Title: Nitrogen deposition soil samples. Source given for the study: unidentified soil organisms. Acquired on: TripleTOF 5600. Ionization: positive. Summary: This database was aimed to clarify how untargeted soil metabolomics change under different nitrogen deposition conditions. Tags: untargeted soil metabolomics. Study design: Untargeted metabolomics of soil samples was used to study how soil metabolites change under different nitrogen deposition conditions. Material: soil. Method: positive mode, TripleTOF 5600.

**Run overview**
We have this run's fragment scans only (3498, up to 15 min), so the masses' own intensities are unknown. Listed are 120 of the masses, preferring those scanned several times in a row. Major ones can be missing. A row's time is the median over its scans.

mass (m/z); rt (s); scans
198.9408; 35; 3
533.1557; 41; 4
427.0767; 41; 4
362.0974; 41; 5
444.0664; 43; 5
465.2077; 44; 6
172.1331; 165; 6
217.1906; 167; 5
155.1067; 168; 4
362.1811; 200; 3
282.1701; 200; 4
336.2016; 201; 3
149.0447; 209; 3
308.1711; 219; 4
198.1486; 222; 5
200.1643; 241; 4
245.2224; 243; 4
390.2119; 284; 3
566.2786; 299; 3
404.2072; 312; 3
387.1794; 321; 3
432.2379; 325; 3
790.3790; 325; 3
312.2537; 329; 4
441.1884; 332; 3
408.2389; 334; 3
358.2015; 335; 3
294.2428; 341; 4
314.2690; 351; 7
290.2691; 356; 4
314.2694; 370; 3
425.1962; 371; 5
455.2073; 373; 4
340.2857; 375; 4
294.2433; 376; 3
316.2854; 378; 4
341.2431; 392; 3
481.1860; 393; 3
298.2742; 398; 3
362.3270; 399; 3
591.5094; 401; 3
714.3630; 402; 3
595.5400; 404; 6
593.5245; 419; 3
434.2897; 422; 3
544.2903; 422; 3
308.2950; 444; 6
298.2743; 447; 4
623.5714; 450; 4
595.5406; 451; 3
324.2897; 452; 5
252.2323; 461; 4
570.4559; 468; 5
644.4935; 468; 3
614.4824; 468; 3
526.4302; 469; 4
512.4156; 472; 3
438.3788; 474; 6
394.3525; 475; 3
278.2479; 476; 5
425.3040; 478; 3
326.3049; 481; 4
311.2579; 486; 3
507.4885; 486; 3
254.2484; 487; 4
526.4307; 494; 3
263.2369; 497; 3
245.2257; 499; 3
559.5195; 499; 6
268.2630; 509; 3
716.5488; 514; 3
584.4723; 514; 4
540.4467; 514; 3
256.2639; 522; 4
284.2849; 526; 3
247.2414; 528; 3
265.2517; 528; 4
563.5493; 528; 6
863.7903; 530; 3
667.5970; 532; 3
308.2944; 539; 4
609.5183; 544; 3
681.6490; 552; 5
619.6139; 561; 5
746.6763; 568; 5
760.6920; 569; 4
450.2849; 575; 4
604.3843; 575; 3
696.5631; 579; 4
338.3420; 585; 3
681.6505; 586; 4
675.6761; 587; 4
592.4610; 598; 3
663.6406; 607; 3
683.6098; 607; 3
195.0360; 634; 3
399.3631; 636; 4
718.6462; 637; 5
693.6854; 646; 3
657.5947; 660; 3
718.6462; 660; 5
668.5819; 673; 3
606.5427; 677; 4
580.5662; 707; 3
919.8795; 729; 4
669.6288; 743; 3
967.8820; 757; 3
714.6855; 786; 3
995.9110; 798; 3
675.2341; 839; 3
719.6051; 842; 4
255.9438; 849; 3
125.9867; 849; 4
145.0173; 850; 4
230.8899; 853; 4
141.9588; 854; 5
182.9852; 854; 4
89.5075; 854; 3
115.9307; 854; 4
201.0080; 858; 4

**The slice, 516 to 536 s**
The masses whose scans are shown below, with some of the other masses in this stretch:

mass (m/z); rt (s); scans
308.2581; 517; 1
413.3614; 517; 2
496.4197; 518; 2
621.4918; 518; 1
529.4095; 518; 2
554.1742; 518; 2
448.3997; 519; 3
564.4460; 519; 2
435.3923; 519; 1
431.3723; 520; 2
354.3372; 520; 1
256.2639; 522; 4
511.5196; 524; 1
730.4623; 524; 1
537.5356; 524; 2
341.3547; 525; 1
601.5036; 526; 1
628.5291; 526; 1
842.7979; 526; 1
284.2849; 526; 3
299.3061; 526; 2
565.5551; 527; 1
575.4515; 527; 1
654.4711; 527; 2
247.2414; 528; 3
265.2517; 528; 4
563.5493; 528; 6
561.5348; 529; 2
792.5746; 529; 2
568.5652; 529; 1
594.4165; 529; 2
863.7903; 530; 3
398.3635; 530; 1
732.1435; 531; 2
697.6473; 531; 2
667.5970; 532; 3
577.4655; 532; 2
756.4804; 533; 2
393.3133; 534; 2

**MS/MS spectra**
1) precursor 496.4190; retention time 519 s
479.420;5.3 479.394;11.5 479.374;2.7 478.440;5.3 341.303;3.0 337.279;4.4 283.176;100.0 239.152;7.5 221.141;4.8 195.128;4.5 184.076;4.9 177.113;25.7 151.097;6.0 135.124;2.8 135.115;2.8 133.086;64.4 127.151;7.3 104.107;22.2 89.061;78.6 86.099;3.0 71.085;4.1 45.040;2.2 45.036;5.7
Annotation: Composition C26H58NO7+; not identified further.
Assigned peaks: 479.394 C26H55O7+; 283.176 C12H27O7+; 151.097 C6H15O4+; 71.085 C5H11+

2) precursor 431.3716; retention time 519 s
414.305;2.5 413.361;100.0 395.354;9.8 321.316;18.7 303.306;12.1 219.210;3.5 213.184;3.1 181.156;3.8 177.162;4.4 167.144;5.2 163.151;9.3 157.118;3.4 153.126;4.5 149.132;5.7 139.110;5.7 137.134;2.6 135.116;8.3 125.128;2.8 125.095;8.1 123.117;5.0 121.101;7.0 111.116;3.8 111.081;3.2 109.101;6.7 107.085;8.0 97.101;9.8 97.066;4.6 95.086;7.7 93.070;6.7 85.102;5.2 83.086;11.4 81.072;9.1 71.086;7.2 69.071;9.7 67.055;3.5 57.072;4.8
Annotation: Ion C25H51O5+, likely [M+H]+ of C25H50O5; structure open.
Assigned peaks: 413.361 C25H49O4+; 395.354 C25H47O3+; 321.316 C22H41O+; 303.306 C22H39+; 167.144 C11H19O+; 153.126 C10H17O+; 149.132 C11H17+; 139.110 C9H15O+; 135.116 C10H15+; 125.095 C8H13O+; 123.117 C9H15+; 121.101 C9H13+; 109.101 C8H13+; 107.085 C8H11+; 97.101 C7H13+; 97.066 C6H9O+; 95.086 C7H11+; 93.070 C7H9+; 85.102 C6H13+; 83.086 C6H11+; 71.086 C5H11+; 69.071 C5H9+

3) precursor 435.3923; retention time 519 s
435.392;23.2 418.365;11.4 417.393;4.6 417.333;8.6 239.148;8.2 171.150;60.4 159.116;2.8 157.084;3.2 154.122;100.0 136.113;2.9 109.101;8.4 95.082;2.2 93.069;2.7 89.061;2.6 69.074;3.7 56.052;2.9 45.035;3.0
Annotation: Composition C27H51N2O2+; not identified further.
Assigned peaks: 435.392 C27H51N2O2+ (precursor); 418.365 C27H48NO2+; 171.150 C9H19N2O+; 154.122 C9H16NO+; 109.101 C8H13+

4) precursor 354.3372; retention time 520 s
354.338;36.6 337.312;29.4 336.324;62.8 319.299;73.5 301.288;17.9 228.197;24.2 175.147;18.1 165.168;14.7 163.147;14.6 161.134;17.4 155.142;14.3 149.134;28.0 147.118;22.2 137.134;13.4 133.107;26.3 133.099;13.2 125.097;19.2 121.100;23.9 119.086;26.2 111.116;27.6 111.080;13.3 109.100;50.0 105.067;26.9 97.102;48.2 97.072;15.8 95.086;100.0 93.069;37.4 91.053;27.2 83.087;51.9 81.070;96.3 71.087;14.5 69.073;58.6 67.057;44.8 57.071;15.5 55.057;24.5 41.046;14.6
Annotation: Composition C22H44NO2+; not identified further.
Assigned peaks: 354.338 C22H44NO2+ (precursor); 337.312 C22H41O2+; 336.324 C22H42NO+; 319.299 C22H39O+; 301.288 C22H37+; 228.197 C13H26NO2+; 175.147 C13H19+; 163.147 C12H19+; 161.134 C12H17+; 155.142 C10H19O+; 149.134 C11H17+; 147.118 C11H15+; 137.134 C10H17+; 125.097 C8H13O+; 121.100 C9H13+; 119.086 C9H11+; 111.116 C8H15+; 111.080 C7H11O+; 109.100 C8H13+; 97.102 C7H13+; 95.086 C7H11+; 93.069 C7H9+; 83.087 C6H11+; 81.070 C6H9+; 71.087 C5H11+; 57.071 C4H9+

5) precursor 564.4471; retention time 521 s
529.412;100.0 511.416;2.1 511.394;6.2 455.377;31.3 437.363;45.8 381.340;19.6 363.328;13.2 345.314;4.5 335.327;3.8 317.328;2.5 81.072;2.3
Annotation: Ion C30H62NO8+, likely [M+NH4]+ of C30H58O8; structure open.
Structure candidates for C30H58O8 [M+NH4]+, most likely first: bis(2,3-dihydroxypropyl) tetracosanedioate, O=C(CCCCCCCCCCCCCCCCCCCCCCC(=O)OCC(O)CO)OCC(O)CO: 0.49; O=C(CCCCCCCCCCCCCCCCCCCCCCC(=O)OC(CO)CO)OC(CO)CO (in silico): 0.03; none of these: 0.48
Assigned peaks: 529.412 C30H57O7+; 455.377 C27H51O5+; 437.363 C27H49O4+

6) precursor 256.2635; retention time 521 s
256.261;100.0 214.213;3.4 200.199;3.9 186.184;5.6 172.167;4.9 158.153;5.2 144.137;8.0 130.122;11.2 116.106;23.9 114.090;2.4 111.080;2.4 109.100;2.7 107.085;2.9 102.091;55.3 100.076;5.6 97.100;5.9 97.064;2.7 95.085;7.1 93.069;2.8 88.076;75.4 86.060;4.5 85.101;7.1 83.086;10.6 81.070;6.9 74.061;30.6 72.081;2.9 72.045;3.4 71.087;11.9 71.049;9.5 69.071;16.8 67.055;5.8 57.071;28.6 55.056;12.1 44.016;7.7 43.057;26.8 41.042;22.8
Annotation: Putatively Palmitamide (C16H33NO, [M+H]+): CCCCCCCCCCCCCCCC(N)=O In shorthand, FA 16:0 amide. Chain isomers are possible.
Assigned peaks: 158.153 C9H20NO+; 130.122 C7H16NO+; 116.106 C6H14NO+; 109.100 C8H13+; 102.091 C5H12NO+; 100.076 C5H10NO+; 97.100 C7H13+; 95.085 C7H11+; 88.076 C4H10NO+; 86.060 C4H8NO+; 85.101 C6H13+; 83.086 C6H11+; 81.070 C6H9+; 74.061 C3H8NO+; 71.087 C5H11+; 71.049 C4H7O+; 69.071 C5H9+; 57.071 C4H9+; 55.056 C4H7+

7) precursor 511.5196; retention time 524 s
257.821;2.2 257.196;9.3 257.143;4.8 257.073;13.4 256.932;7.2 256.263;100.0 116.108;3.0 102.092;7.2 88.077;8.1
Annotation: Elutes with scan 6, and the two masses fit one molecule, C16H33NO, as [M+H]+ there and [2M+H]+ here. That would make the ion C32H67N2O2+.
Assigned peaks: 256.263 C16H34NO+; 102.092 C5H12NO+; 88.077 C4H10NO+

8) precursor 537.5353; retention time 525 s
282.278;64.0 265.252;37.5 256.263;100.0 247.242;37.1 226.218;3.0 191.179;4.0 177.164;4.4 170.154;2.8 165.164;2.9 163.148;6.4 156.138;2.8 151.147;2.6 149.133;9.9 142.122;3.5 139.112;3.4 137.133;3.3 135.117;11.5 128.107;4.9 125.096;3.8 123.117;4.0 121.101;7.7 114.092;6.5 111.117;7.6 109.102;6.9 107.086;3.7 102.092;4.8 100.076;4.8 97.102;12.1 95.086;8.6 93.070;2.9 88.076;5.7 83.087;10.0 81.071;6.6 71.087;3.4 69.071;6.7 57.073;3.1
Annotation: Composition C34H69N2O2+; not identified further. Class: Fatty Acyls.
Assigned peaks: 282.278 C18H36NO+; 265.252 C18H33O+; 256.263 C16H34NO+; 247.242 C18H31+; 191.179 C14H23+; 177.164 C13H21+; 163.148 C12H19+; 149.133 C11H17+; 135.117 C10H15+; 128.107 C7H14NO+; 121.101 C9H13+; 114.092 C6H12NO+; 111.117 C8H15+; 109.102 C8H13+; 102.092 C5H12NO+; 100.076 C5H10NO+; 97.102 C7H13+; 95.086 C7H11+; 88.076 C4H10NO+; 83.087 C6H11+; 81.071 C6H9+; 69.071 C5H9+

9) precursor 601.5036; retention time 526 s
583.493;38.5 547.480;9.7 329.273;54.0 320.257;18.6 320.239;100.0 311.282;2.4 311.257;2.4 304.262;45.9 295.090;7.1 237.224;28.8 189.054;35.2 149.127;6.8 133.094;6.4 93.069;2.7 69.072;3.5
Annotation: Neutral losses: H2O to 583.493. Low-mass fragments fit 149.127 C6H17N2O2+.

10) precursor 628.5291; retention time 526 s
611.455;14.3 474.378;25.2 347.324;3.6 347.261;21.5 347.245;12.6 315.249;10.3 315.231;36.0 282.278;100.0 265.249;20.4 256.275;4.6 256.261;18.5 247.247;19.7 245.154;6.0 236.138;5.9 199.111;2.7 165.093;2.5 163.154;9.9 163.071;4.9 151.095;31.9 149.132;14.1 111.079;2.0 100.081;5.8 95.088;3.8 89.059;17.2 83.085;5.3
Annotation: Tentative composition C38H71NNaO4+. Another ion of the same compound would help confirm this.
Assigned peaks: 347.261 C22H35O3+; 282.278 C18H36NO+; 265.249 C16H34NaO+; 256.261 C16H34NO+; 83.085 C6H11+

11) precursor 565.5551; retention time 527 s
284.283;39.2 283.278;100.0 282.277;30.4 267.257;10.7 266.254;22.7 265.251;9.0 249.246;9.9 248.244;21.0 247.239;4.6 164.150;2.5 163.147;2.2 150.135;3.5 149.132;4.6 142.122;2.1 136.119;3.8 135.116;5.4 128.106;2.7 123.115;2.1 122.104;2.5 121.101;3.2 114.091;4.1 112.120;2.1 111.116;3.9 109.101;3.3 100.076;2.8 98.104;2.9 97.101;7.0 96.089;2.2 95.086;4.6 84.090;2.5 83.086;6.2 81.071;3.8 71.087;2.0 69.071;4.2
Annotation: Tentative composition C36H71N2O2+. The selected precursor is its M+2 isotope peak.

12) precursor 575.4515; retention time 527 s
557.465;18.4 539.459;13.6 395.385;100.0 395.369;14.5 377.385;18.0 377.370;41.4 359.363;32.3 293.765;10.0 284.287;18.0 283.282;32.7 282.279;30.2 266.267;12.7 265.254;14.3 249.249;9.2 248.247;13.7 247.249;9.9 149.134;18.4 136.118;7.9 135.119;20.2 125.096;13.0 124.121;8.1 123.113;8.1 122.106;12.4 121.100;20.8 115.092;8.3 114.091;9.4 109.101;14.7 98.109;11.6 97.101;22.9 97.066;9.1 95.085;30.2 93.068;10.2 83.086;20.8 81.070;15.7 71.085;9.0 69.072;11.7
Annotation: Tentative composition C32H63O8+.
Structure candidates for C32H62O8 [M+H]+, most likely first: 1-(O-Glucopyranosyl)-3-keto-25R-hexacosanol, CC(O)CCCCCCCCCCCCCCCCCCCCCC(=O)CCOC1OC(CO)C(O)C(O)C1O: 0.38; CC(O)CCCCCCCCCCCCCCCCCCCCCCCC(=O)OC1OC(CO)C(O)C(O)C1O: 0.03; none of these: 0.59
Assigned peaks: 395.385 C26H51O2+; 395.369 C29H47+; 265.254 C18H33O+; 149.134 C11H17+; 125.096 C8H13O+; 121.100 C9H13+; 109.101 C8H13+; 97.101 C7H13+; 97.066 C6H9O+; 95.085 C7H11+; 83.086 C6H11+; 81.070 C6H9+; 71.085 C5H11+

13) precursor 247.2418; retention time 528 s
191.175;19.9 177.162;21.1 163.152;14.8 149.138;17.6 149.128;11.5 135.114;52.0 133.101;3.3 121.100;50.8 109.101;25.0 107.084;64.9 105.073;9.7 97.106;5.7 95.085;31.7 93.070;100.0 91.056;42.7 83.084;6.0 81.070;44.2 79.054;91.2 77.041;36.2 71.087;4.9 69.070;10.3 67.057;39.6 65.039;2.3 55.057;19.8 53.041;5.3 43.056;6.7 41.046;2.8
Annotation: Tentative composition C18H31+. May be an in-source fragment.
Assigned peaks: 121.100 C9H13+; 109.101 C8H13+; 107.084 C8H11+; 95.085 C7H11+; 93.070 C7H9+; 83.084 C6H11+; 81.070 C6H9+; 79.054 C6H7+; 69.070 C5H9+

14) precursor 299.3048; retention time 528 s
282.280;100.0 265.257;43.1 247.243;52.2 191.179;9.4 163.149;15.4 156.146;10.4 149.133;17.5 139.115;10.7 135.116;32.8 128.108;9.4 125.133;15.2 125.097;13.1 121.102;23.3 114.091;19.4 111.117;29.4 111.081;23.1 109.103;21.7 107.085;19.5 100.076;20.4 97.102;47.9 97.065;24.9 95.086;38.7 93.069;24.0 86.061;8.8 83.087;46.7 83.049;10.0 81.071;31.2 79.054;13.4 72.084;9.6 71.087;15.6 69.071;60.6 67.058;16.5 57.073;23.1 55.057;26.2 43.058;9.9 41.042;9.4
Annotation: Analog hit: FA 18:1 amide | [M+H]+ | delta +17.0265 | +H3N. That gives C18H39N2O+. Suggests ammonia added, most simply the ammonium adduct of the same compound. The formula is firmer than the structure.
Assigned peaks: 282.280 C18H36NO+; 163.149 C12H19+; 149.133 C11H17+; 135.116 C10H15+; 128.108 C7H14NO+; 125.133 C9H17+; 125.097 C8H13O+; 121.102 C9H13+; 114.091 C6H12NO+; 111.117 C8H15+; 111.081 C7H11O+; 109.103 C8H13+; 107.085 C8H11+; 100.076 C5H10NO+; 97.102 C7H13+; 97.065 C6H9O+; 95.086 C7H11+; 93.069 C7H9+; 86.061 C4H8NO+; 83.087 C6H11+; 81.071 C6H9+; 79.054 C6H7+; 71.087 C5H11+; 69.071 C5H9+

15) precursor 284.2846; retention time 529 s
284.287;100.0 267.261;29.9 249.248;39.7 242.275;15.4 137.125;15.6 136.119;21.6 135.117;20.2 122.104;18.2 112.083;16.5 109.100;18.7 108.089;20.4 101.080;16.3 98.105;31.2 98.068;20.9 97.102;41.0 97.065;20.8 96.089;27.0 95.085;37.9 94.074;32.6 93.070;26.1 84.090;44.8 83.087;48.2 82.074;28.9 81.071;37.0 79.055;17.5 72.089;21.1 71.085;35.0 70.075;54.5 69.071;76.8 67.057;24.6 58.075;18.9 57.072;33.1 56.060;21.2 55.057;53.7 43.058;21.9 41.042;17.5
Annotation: Neutral losses: H2O + NH3 to 249.248, C2H2O to 242.275. Low-mass fragments fit 83.087 C6H11+, 81.071 C6H9+, 79.055 C6H7+, 71.085 C5H11+, 69.071 C5H9+.

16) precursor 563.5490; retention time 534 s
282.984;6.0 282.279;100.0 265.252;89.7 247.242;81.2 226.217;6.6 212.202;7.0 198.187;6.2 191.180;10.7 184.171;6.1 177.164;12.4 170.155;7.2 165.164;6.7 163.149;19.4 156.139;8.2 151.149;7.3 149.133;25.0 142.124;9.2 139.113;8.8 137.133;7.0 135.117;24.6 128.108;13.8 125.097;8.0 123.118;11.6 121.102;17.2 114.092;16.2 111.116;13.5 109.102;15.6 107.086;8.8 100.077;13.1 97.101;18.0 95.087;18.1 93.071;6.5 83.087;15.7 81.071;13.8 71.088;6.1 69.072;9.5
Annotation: Composition C36H71N2O2+; not identified further. Class: Fatty Acyls.
Assigned peaks: 282.279 C18H36NO+; 265.252 C18H33O+; 247.242 C18H31+; 226.217 C14H28NO+; 212.202 C13H26NO+; 198.187 C12H24NO+; 191.180 C14H23+; 184.171 C11H22NO+; 177.164 C13H21+; 170.155 C10H20NO+; 165.164 C12H21+; 163.149 C12H19+; 156.139 C9H18NO+; 151.149 C11H19+; 149.133 C11H17+; 142.124 C8H16NO+; 139.113 C9H15O+; 137.133 C10H17+; 135.117 C10H15+; 128.108 C7H14NO+; 125.097 C8H13O+; 123.118 C9H15+; 121.102 C9H13+; 114.092 C6H12NO+; 111.116 C8H15+; 109.102 C8H13+; 107.086 C8H11+; 100.077 C5H10NO+; 97.101 C7H13+; 95.087 C7H11+; 93.071 C7H9+; 83.087 C6H11+; 81.071 C6H9+

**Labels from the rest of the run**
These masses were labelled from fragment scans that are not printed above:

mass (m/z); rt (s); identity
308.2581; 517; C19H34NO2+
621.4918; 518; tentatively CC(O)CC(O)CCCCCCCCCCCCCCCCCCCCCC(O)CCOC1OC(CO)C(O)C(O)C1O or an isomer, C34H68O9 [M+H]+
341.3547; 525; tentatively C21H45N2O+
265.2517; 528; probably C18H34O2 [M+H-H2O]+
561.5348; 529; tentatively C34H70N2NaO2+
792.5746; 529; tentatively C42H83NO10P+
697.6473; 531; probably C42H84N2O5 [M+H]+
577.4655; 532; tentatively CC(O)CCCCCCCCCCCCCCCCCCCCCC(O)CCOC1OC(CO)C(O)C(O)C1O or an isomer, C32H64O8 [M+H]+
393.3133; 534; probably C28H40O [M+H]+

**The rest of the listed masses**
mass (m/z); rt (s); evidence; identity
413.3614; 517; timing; probably [M+H-H2O]+ of the molecule that gives 431.3723 (C25H50O5)
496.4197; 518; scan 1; C26H58NO7+, in a PEG-type series, so probably a contaminant
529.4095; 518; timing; probably [M+H-H2O]+ of the molecule that gives 564.4460 (C30H58O8)
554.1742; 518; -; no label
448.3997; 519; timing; probably [M+NH4]+ of the molecule that gives 431.3723 (C25H50O5)
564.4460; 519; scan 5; probably C30H58O8 [M+NH4]+
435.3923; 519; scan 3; C27H51N2O2+
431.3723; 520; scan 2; probably C25H50O5 [M+H]+
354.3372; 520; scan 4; C22H44NO2+
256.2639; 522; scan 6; putatively Palmitamide or an isomer, C16H33NO [M+H]+, usually a lab contaminant
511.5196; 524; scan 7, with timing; probably [2M+H]+ of the molecule that gives 256.2639 (putatively Palmitamide or an isomer), usually a lab contaminant
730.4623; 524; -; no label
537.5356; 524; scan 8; C34H69N2O2+
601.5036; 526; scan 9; no label
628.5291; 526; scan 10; tentatively C38H71NNaO4+
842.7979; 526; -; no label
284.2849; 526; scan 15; no label
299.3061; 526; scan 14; C18H39N2O+
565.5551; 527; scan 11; perhaps an isotope peak of C36H71N2O2+
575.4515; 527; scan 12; tentatively C32H63O8+
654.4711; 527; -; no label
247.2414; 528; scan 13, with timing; probably [M+H-2H2O]+ of the molecule that gives 265.2517 (C18H34O2)
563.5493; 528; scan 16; C36H71N2O2+
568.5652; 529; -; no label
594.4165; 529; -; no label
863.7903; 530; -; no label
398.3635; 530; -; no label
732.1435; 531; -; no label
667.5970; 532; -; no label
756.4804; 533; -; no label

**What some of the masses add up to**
- At 519 s, 2 masses probably come from one molecule, C30H58O8: 564.4460 [M+NH4]+ and 529.4095 [M+H-H2O]+.
- At 520 s, 3 masses probably come from one molecule, C25H50O5: 431.3723 [M+H]+, 448.3997 [M+NH4]+ and 413.3614 [M+H-H2O]+.
- At 522 s, 2 masses probably come from one molecule, putatively Palmitamide or an isomer (C16H33NO), usually a lab contaminant: 256.2639 [M+H]+ and 511.5196 [2M+H]+.
- At 528 s, 2 masses probably come from one molecule, C18H34O2: 265.2517 [M+H-H2O]+ and 247.2414 [M+H-2H2O]+.